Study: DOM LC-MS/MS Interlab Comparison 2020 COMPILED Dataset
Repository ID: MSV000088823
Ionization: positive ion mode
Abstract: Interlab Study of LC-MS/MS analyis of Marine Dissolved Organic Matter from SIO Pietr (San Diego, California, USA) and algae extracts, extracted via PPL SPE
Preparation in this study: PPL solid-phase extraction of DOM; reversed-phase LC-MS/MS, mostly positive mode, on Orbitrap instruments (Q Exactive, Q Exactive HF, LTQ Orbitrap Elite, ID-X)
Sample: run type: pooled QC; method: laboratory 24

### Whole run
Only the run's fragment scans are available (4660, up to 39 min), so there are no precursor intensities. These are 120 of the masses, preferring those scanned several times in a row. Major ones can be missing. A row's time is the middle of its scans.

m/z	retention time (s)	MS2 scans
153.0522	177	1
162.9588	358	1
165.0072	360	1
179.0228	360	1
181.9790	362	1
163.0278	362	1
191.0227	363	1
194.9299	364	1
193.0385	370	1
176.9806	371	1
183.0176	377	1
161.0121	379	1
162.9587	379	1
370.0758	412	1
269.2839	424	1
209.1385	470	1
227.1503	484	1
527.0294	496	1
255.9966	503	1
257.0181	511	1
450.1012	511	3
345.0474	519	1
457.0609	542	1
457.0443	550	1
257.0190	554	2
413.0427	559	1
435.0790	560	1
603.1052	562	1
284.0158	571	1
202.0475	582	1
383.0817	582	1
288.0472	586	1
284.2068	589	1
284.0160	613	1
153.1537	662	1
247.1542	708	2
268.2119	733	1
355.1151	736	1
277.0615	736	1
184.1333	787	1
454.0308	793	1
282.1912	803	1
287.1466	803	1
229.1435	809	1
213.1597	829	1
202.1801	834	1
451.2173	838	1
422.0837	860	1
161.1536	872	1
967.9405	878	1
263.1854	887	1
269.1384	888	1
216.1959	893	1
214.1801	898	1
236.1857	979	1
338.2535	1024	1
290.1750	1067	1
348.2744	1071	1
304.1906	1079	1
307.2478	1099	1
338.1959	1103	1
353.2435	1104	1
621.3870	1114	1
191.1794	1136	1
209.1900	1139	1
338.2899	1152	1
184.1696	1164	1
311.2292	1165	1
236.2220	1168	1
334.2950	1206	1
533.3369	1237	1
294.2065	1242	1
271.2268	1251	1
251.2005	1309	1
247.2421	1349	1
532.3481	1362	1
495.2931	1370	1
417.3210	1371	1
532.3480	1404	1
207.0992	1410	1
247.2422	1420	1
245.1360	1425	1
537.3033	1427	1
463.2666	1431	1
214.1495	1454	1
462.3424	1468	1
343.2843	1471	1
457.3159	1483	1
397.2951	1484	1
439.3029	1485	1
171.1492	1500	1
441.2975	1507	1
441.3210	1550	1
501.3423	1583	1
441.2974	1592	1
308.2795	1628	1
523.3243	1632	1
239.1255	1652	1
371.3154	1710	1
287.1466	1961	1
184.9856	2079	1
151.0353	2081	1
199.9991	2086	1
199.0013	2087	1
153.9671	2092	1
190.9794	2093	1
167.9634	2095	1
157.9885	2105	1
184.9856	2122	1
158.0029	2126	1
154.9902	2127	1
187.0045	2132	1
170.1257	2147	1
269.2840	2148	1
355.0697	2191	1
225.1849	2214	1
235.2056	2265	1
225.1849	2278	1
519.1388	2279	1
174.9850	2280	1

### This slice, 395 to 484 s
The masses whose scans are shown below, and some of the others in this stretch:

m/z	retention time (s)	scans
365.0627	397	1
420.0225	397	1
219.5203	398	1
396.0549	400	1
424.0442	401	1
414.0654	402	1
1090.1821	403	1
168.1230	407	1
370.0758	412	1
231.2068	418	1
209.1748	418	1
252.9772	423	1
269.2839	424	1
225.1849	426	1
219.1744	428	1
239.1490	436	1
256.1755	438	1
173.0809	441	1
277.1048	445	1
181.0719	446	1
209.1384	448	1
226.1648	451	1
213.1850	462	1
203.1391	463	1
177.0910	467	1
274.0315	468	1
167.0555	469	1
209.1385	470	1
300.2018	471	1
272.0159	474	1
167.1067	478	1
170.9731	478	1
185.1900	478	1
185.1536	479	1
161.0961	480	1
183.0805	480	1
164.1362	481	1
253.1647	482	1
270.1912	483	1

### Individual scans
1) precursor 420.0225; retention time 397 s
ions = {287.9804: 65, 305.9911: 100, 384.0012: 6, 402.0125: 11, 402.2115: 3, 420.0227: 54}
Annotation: Losses from the precursor: H2O to 402.0125, C5H8O4 to 287.9804. Formula candidates: C12H17NNaO10P2+ 0.50; C14H17Cl2NNaO8+ 0.26; C13H17ClNNaO9P+ 0.08. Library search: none.

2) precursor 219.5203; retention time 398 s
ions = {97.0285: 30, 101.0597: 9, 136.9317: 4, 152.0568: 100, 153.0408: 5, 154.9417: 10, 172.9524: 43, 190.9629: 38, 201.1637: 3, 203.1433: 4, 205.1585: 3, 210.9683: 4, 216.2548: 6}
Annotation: Formula: undetermined. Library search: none.

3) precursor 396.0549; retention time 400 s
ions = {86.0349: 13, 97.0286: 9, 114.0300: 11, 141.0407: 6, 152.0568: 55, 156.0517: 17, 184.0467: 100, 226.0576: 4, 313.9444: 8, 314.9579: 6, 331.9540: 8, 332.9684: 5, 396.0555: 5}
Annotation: Fragments with one fitting formula: 97.0286 C5H5O2+. Formula: undetermined. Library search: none.

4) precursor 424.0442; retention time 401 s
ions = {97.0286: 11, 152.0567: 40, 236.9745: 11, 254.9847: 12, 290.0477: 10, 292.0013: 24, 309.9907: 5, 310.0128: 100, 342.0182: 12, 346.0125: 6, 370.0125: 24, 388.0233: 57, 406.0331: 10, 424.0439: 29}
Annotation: Losses from the precursor: 2 H2O to 388.0233, 3 H2O to 370.0125, C5H8O4 to 292.0013. Fragments with one fitting formula: 97.0286 C5H5O2+. Formula: undetermined. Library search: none.

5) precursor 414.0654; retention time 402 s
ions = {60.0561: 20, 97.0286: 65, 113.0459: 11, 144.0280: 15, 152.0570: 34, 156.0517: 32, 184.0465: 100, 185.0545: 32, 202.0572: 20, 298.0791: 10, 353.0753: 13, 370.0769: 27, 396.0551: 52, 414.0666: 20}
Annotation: Losses from the precursor: H2O to 396.0551, CO2 to 370.0769. Fragments with one fitting formula: 97.0286 C5H5O2+. Formula: undetermined. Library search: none.

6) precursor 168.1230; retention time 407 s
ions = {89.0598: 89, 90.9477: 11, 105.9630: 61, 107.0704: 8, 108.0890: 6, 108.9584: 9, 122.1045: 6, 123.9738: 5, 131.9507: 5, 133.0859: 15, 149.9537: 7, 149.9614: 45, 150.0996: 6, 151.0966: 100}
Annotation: C6H18NO4+; most likely C6H14O4 as [M+NH4]+. No structure assigned. Estimated probability 0.98.
Chance of each structure for C6H14O4 [M+NH4]+:
Triethylene glycol, OCCOCCOCCO (0.47)
something else (0.53)
Assigned peaks:
89.0598 C4H9O2+
107.0704 C4H11O3+ (loss of C2H7NO)
133.0859 C6H13O3+ (loss of H2O + NH3)
151.0966 C6H15O4+ (loss of NH3)

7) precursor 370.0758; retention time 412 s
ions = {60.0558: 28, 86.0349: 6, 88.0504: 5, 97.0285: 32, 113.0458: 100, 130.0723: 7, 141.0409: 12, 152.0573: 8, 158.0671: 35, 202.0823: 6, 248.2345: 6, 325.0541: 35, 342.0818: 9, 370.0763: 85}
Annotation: Losses from the precursor: CH3NO to 325.0541. Fragments with one fitting formula: 97.0285 C5H5O2+. Formula: undetermined. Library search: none.

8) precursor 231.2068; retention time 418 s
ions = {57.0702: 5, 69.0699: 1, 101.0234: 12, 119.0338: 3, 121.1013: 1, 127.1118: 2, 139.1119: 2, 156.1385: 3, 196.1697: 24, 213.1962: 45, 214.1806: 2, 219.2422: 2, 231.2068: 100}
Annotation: C12H27N2O2+; most likely C12H26N2O2 as [M+H]+. No structure assigned. Estimated probability 0.91.
Assigned peaks:
57.0702 C4H9+
156.1385 C9H18NO+ (loss of C3H9NO)
196.1697 C12H22NO+ (loss of H2O + NH3)
213.1962 C12H25N2O+ (loss of H2O)
214.1806 C12H24NO2+ (loss of NH3)
231.2068 C12H27N2O2+ precursor

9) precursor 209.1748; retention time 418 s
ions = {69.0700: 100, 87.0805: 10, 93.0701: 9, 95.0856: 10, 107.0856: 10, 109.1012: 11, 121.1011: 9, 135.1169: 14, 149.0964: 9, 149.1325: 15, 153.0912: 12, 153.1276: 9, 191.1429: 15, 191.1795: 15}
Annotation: Ion formula C10H25O4+; adduct and structure open. Another ion of the same compound would help confirm this. Estimated probability 0.93.
Assigned peaks:
69.0700 C5H9+
87.0805 C5H11O+
93.0701 C7H9+
95.0856 C7H11+
107.0856 C8H11+
109.1012 C8H13+
121.1011 C9H13+

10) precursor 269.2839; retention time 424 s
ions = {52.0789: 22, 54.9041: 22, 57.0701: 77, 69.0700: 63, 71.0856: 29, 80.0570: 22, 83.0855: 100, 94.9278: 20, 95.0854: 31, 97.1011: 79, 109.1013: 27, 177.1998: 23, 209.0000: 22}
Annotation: Tentatively the lipid FOH 18:1 (C18H36O, [M+H]+). Estimated probability 0.60.
Assigned peaks:
57.0701 C4H9+
69.0700 C5H9+
71.0856 C5H11+
83.0855 C6H11+
95.0854 C7H11+
97.1011 C7H13+
109.1013 C8H13+

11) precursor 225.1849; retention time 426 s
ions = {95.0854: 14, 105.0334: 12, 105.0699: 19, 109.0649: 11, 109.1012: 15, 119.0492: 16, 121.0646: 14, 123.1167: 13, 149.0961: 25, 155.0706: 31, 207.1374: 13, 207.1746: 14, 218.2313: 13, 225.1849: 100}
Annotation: Ion formula C14H25O2+; adduct and structure open. Estimated probability 0.96.
Assigned peaks:
95.0854 C7H11+
105.0699 C8H9+
109.0649 C7H9O+
109.1012 C8H13+
121.0646 C8H9O+
123.1167 C9H15+
207.1746 C14H23O+ (loss of H2O)
225.1849 C14H25O2+ precursor

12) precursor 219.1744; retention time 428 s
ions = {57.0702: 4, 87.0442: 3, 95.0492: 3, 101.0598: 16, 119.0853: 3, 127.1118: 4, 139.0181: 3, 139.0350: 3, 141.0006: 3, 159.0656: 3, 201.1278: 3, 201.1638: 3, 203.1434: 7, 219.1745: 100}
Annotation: C15H23O+; most likely C15H22O as [M+H]+. No structure assigned.

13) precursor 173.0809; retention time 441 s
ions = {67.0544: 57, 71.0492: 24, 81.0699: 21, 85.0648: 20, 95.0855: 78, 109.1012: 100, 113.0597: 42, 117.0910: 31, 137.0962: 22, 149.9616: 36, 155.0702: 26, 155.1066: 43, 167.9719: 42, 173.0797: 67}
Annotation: Ion formula C8H13O4+; adduct and structure open. Estimated probability 0.99.
Assigned peaks:
67.0544 C5H7+
71.0492 C4H7O+
81.0699 C6H9+ (loss of C2H4O4)
85.0648 C5H9O+ (loss of C3H4O3)
95.0855 C7H11+ (loss of CH2O4)
113.0597 C6H9O2+ (loss of C2H4O2)
117.0910 C6H13O2+ (loss of C2O2)
155.0702 C8H11O3+ (loss of H2O)
173.0797 C8H13O4+ precursor

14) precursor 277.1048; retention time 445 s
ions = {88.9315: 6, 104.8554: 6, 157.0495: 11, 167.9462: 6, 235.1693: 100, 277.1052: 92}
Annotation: Ion formula probably C10H22KO6+. Another ion of the same compound would help confirm this.

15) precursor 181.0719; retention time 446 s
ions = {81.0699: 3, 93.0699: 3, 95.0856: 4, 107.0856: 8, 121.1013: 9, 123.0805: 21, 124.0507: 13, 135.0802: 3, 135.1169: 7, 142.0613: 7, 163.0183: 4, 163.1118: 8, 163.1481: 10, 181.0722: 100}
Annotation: Ion formula probably C7H9N4O2+. This spectrum alone may not be enough to confirm it.

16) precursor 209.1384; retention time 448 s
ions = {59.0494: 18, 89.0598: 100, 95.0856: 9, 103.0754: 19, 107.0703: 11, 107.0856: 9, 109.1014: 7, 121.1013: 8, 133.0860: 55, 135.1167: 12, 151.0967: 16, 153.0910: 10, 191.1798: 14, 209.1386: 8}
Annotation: Ion formula C9H21O5+; adduct and structure open. Estimated probability 1.00. Class: Organooxygen compounds.
Assigned peaks:
59.0494 C3H7O+
89.0598 C4H9O2+
95.0856 C7H11+
103.0754 C5H11O2+
107.0703 C4H11O3+
107.0856 C8H11+
109.1014 C8H13+
133.0860 C6H13O3+ (loss of C3H8O2)
151.0967 C6H15O4+ (loss of C3H6O)
209.1386 C9H21O5+ precursor

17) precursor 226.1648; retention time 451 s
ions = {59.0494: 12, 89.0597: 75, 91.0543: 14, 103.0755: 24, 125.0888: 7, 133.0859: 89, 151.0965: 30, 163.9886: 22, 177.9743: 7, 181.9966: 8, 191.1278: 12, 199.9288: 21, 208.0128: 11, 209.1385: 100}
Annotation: C9H24NO5+; most likely C9H20O5 as [M+NH4]+. No structure assigned. Estimated probability 0.96. Class: Organooxygen compounds.
Chance of each structure for C9H20O5 [M+NH4]+:
COCCOCCOCCOCCO (0.45)
3-[2-[2-(2-hydroxyethoxy)ethoxy]ethoxy]propan-1-ol, OCCCOCCOCCOCCO (in silico) (0.05)
1-[2-[2-(2-hydroxyethoxy)ethoxy]ethoxy]propan-2-ol, CC(O)COCCOCCOCCO (in silico) (0.03)
something else (0.47)
Assigned peaks:
59.0494 C3H7O+
89.0597 C4H9O2+
91.0543 C7H7+
103.0755 C5H11O2+
133.0859 C6H13O3+
151.0965 C6H15O4+ (loss of C3H9NO)
191.1278 C9H19O4+ (loss of H2O + NH3)
209.1385 C9H21O5+ (loss of NH3)

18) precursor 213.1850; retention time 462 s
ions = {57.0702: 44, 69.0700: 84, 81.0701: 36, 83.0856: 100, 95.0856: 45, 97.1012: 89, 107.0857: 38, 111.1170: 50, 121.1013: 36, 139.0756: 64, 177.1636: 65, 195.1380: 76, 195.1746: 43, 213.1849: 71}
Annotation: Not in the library, but it fragments like 5-Dodecanolide (CCCCCCCC1CCCC(=O)O1) offset by +14.0157 = +CH2. (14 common, 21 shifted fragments) That gives C13H24O2 ([M+H]+). Probably one more CH2 (methylated form or homolog); the site is not known. Treat the relationship as a lead only.
Assigned peaks:
57.0702 C4H9+
69.0700 C5H9+
81.0701 C6H9+
83.0856 C6H11+
95.0856 C7H11+
97.1012 C7H13+
107.0857 C8H11+
111.1170 C8H15+
177.1636 C13H21+ (loss of 2 H2O)
195.1746 C13H23O+ (loss of H2O)
213.1849 C13H25O2+ precursor

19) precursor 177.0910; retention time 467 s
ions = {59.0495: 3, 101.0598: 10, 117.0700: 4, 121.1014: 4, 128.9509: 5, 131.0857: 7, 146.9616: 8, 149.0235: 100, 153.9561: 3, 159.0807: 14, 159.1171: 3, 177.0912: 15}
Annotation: Ion formula C11H13O2+; adduct and structure open. Much of the strong signal is not assigned to this ion.

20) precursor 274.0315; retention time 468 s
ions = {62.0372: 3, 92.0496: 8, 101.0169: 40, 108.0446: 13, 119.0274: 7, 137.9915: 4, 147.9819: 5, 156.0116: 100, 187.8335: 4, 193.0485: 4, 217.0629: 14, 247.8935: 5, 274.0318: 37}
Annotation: C9H12N3O3S2+; most likely C9H11N3O3S2 as [M+H]+. No structure assigned. Estimated probability 0.95. Class: Benzene and substituted derivatives.
Chance of each structure for C9H11N3O3S2 [M+H]+:
Nc1ccc(S(=O)(=O)NC2=NC(O)CS2)cc1 (in silico) (0.12)
Nc1ccc(S(=O)(=O)NC2=NCCS2=O)cc1 (in silico) (0.04)
something else (0.84)
Assigned peaks:
92.0496 C6H6N+
101.0169 C3H5N2S+
108.0446 C6H6NO+
119.0274 C3H7N2OS+
156.0116 C6H6NO2S+
274.0318 C9H12N3O3S2+ precursor

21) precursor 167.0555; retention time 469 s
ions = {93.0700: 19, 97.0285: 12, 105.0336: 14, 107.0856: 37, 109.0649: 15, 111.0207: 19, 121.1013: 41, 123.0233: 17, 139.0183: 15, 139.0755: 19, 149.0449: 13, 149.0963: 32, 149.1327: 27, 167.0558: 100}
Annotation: Losses from the precursor: H2O to 149.0449. Fragments with one fitting formula: 149.0449 C5H9O5+. Formula: undetermined. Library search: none.

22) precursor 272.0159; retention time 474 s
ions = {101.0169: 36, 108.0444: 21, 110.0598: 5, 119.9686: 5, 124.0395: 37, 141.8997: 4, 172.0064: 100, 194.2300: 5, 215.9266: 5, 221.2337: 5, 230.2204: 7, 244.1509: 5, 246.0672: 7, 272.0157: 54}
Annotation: C9H10N3O3S2+; most likely C9H9N3O3S2 as [M+H]+. No structure assigned. Estimated probability 0.97.
Chance of each structure for C9H9N3O3S2 [M+H]+:
Nc1ccc(S(=O)(=O)Nc2nccs2)cc1O (in silico) (0.13)
4-(hydroxyamino)-N-(1,3-thiazol-2-yl)benzenesulfonamide, O=S(=O)(Nc1nccs1)c1ccc(NO)cc1 (0.04)
3-amino-4-hydroxy-N-(1,3-thiazol-2-yl)benzenesulfonamide, Nc1cc(S(=O)(=O)Nc2nccs2)ccc1O (0.04)
something else (0.79)
Assigned peaks:
101.0169 C3H5N2S+
108.0444 C6H6NO+
110.0598 C6H8NO+
124.0395 C6H6NO2+
172.0064 C6H6NO3S+
272.0157 C9H10N3O3S2+ precursor

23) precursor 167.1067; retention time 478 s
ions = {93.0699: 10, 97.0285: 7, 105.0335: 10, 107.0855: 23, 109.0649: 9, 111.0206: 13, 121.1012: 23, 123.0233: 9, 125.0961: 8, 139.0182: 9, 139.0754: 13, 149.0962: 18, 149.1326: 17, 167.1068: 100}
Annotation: C10H15O2+; most likely C10H14O2 as [M+H]+. No structure assigned. Estimated probability 0.75.
Assigned peaks:
93.0699 C7H9+ (loss of C3H6O2)
97.0285 C5H5O2+ (loss of C5H10)
105.0335 C7H5O+
107.0855 C8H11+ (loss of C2H4O2)
109.0649 C7H9O+ (loss of C3H6O)
121.1012 C9H13+ (loss of CH2O2)
125.0961 C8H13O+ (loss of C2H2O)
139.0754 C8H11O2+ (loss of C2H4)
149.0962 C10H13O+ (loss of H2O)
167.1068 C10H15O2+ precursor

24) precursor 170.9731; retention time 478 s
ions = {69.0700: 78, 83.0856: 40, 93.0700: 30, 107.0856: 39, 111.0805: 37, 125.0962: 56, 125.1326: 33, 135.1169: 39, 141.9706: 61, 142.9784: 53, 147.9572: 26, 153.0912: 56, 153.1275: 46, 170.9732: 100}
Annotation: Losses from the precursor: CO to 142.9784. Formula: undetermined. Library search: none.

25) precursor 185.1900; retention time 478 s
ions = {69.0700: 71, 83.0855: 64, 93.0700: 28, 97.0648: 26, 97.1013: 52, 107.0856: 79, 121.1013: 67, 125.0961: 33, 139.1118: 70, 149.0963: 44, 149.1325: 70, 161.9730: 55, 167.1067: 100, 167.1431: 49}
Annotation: C12H25O+; most likely C12H24O as [M+H]+. No structure assigned. Much of the strong signal is not assigned to this ion.

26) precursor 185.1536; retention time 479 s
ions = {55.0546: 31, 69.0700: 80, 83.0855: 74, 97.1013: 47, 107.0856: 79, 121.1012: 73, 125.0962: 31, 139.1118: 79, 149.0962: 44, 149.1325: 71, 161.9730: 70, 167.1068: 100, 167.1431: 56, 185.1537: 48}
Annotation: Ion formula C11H21O2+; adduct and structure open. Estimated probability 1.00.
Assigned peaks:
55.0546 C4H7+
69.0700 C5H9+
83.0855 C6H11+
97.1013 C7H13+ (loss of C4H8O2)
107.0856 C8H11+
121.1012 C9H13+
125.0962 C8H13O+ (loss of C3H8O)
139.1118 C9H15O+ (loss of C2H6O)
149.1325 C11H17+ (loss of 2 H2O)
167.1431 C11H19O+ (loss of H2O)
185.1537 C11H21O2+ precursor

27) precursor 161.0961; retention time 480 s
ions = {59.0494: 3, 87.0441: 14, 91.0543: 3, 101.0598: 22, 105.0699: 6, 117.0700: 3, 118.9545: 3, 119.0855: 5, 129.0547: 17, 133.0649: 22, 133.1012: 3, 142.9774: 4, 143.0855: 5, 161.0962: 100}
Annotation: Ion formula C11H13O+; adduct and structure open.

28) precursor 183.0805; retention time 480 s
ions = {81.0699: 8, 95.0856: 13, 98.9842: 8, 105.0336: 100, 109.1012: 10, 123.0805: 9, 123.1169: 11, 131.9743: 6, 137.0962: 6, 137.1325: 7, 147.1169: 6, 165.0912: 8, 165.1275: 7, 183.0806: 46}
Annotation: Tentatively Benzophenone, O=C(c1ccccc1)c1ccccc1 or a related isomer (C13H10O, [M+H]+). Estimated probability 0.50.
Chance of each structure for C13H10O [M+H]+:
Benzophenone, O=C(c1ccccc1)c1ccccc1 (0.36)
something else (0.64)
Assigned peaks:
105.0336 C7H5O+ (loss of C6H6)
183.0806 C13H11O+ precursor

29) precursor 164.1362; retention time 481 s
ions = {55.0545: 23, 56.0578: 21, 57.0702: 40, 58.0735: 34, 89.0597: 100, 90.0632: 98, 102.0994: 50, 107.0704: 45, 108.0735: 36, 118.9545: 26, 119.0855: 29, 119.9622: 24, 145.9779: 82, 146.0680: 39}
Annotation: Losses from the precursor: C4H8 to 108.0735. Formula: undetermined. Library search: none.

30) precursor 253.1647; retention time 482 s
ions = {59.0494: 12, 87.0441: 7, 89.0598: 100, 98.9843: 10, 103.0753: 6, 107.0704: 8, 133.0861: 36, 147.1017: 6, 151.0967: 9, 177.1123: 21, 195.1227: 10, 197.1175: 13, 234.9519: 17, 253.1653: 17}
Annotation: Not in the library, but it fragments like Tetraethyleneglycol monobutyl ether (CCCCOCCOCCOCCOCCO) offset by +1.9793 = +O -CH2. 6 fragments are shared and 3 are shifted. Formula C11H24O6, [M+H]+. The scaffold is a hypothesis.
Assigned peaks:
59.0494 C3H7O+
87.0441 C4H7O2+
89.0598 C4H9O2+
103.0753 C5H11O2+
107.0704 C4H11O3+
133.0861 C6H13O3+
147.1017 C7H15O3+
151.0967 C6H15O4+
177.1123 C8H17O4+ (loss of C3H8O2)
195.1227 C8H19O5+ (loss of C3H6O)
253.1653 C11H25O6+ precursor

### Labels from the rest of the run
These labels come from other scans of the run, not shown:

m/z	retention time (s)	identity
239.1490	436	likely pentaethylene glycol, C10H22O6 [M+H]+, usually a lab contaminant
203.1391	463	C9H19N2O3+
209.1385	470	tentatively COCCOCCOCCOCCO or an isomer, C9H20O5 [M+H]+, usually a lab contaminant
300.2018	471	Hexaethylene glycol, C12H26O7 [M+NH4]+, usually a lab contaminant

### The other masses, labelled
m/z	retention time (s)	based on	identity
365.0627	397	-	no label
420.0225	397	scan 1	no label
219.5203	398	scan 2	no label
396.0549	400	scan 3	no label
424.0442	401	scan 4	no label
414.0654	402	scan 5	no label
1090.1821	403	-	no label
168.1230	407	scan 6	probably C6H14O4 [M+NH4]+
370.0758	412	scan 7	no label
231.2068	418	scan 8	probably C12H26N2O2 [M+H]+
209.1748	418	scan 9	probably C10H25O4+
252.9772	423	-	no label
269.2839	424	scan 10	tentatively FOH 18:1, C18H36O [M+H]+
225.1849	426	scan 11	C14H25O2+
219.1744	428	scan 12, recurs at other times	probably C15H22O [M+H]+ (perhaps background, or a peak's tail)
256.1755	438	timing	probably [M+NH4]+ of the molecule that gives 239.1490 (likely pentaethylene glycol), usually a lab contaminant
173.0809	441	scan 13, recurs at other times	C8H13O4+ (perhaps background, or a peak's tail)
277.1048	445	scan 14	tentatively C10H22KO6+
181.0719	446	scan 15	tentatively C7H9N4O2+
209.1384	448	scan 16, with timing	probably [M+H]+ of the molecule that gives 226.1648 (C9H20O5)
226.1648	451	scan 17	probably C9H20O5 [M+NH4]+
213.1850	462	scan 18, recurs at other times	probably C13H24O2 [M+H]+ (perhaps background, or a peak's tail)
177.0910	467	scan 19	probably C11H13O2+ (the spectrum may be mixed)
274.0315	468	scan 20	probably C9H11N3O3S2 [M+H]+
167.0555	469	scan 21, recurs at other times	no label (perhaps background, or a peak's tail)
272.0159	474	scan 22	probably C9H9N3O3S2 [M+H]+
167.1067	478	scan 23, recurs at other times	probably C10H14O2 [M+H]+ (perhaps background, or a peak's tail)
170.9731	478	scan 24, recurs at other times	no label (perhaps background, or a peak's tail)
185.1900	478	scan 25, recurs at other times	probably C12H24O [M+H]+ (the spectrum may be mixed) (perhaps background, or a peak's tail)
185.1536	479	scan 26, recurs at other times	C11H21O2+ (perhaps background, or a peak's tail)
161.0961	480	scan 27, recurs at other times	probably C11H13O+ (perhaps background, or a peak's tail)
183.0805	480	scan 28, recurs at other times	tentatively Benzophenone or an isomer, C13H10O [M+H]+, usually a lab contaminant (perhaps background, or a peak's tail)
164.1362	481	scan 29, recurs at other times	no label (perhaps background, or a peak's tail)
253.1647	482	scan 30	probably C11H24O6 [M+H]+
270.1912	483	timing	probably [M+NH4]+ of the molecule that gives 253.1647 (C11H24O6)

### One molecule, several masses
- At 436 s, 2 masses probably come from one molecule, likely pentaethylene glycol (C10H22O6), usually a lab contaminant: 239.1490 [M+H]+ and 256.1755 [M+NH4]+.
- At 451 s, 2 masses probably come from one molecule, C9H20O5: 226.1648 [M+NH4]+ and 209.1384 [M+H]+.
- At 482 s, 2 masses probably come from one molecule, C11H24O6: 253.1647 [M+H]+ and 270.1912 [M+NH4]+.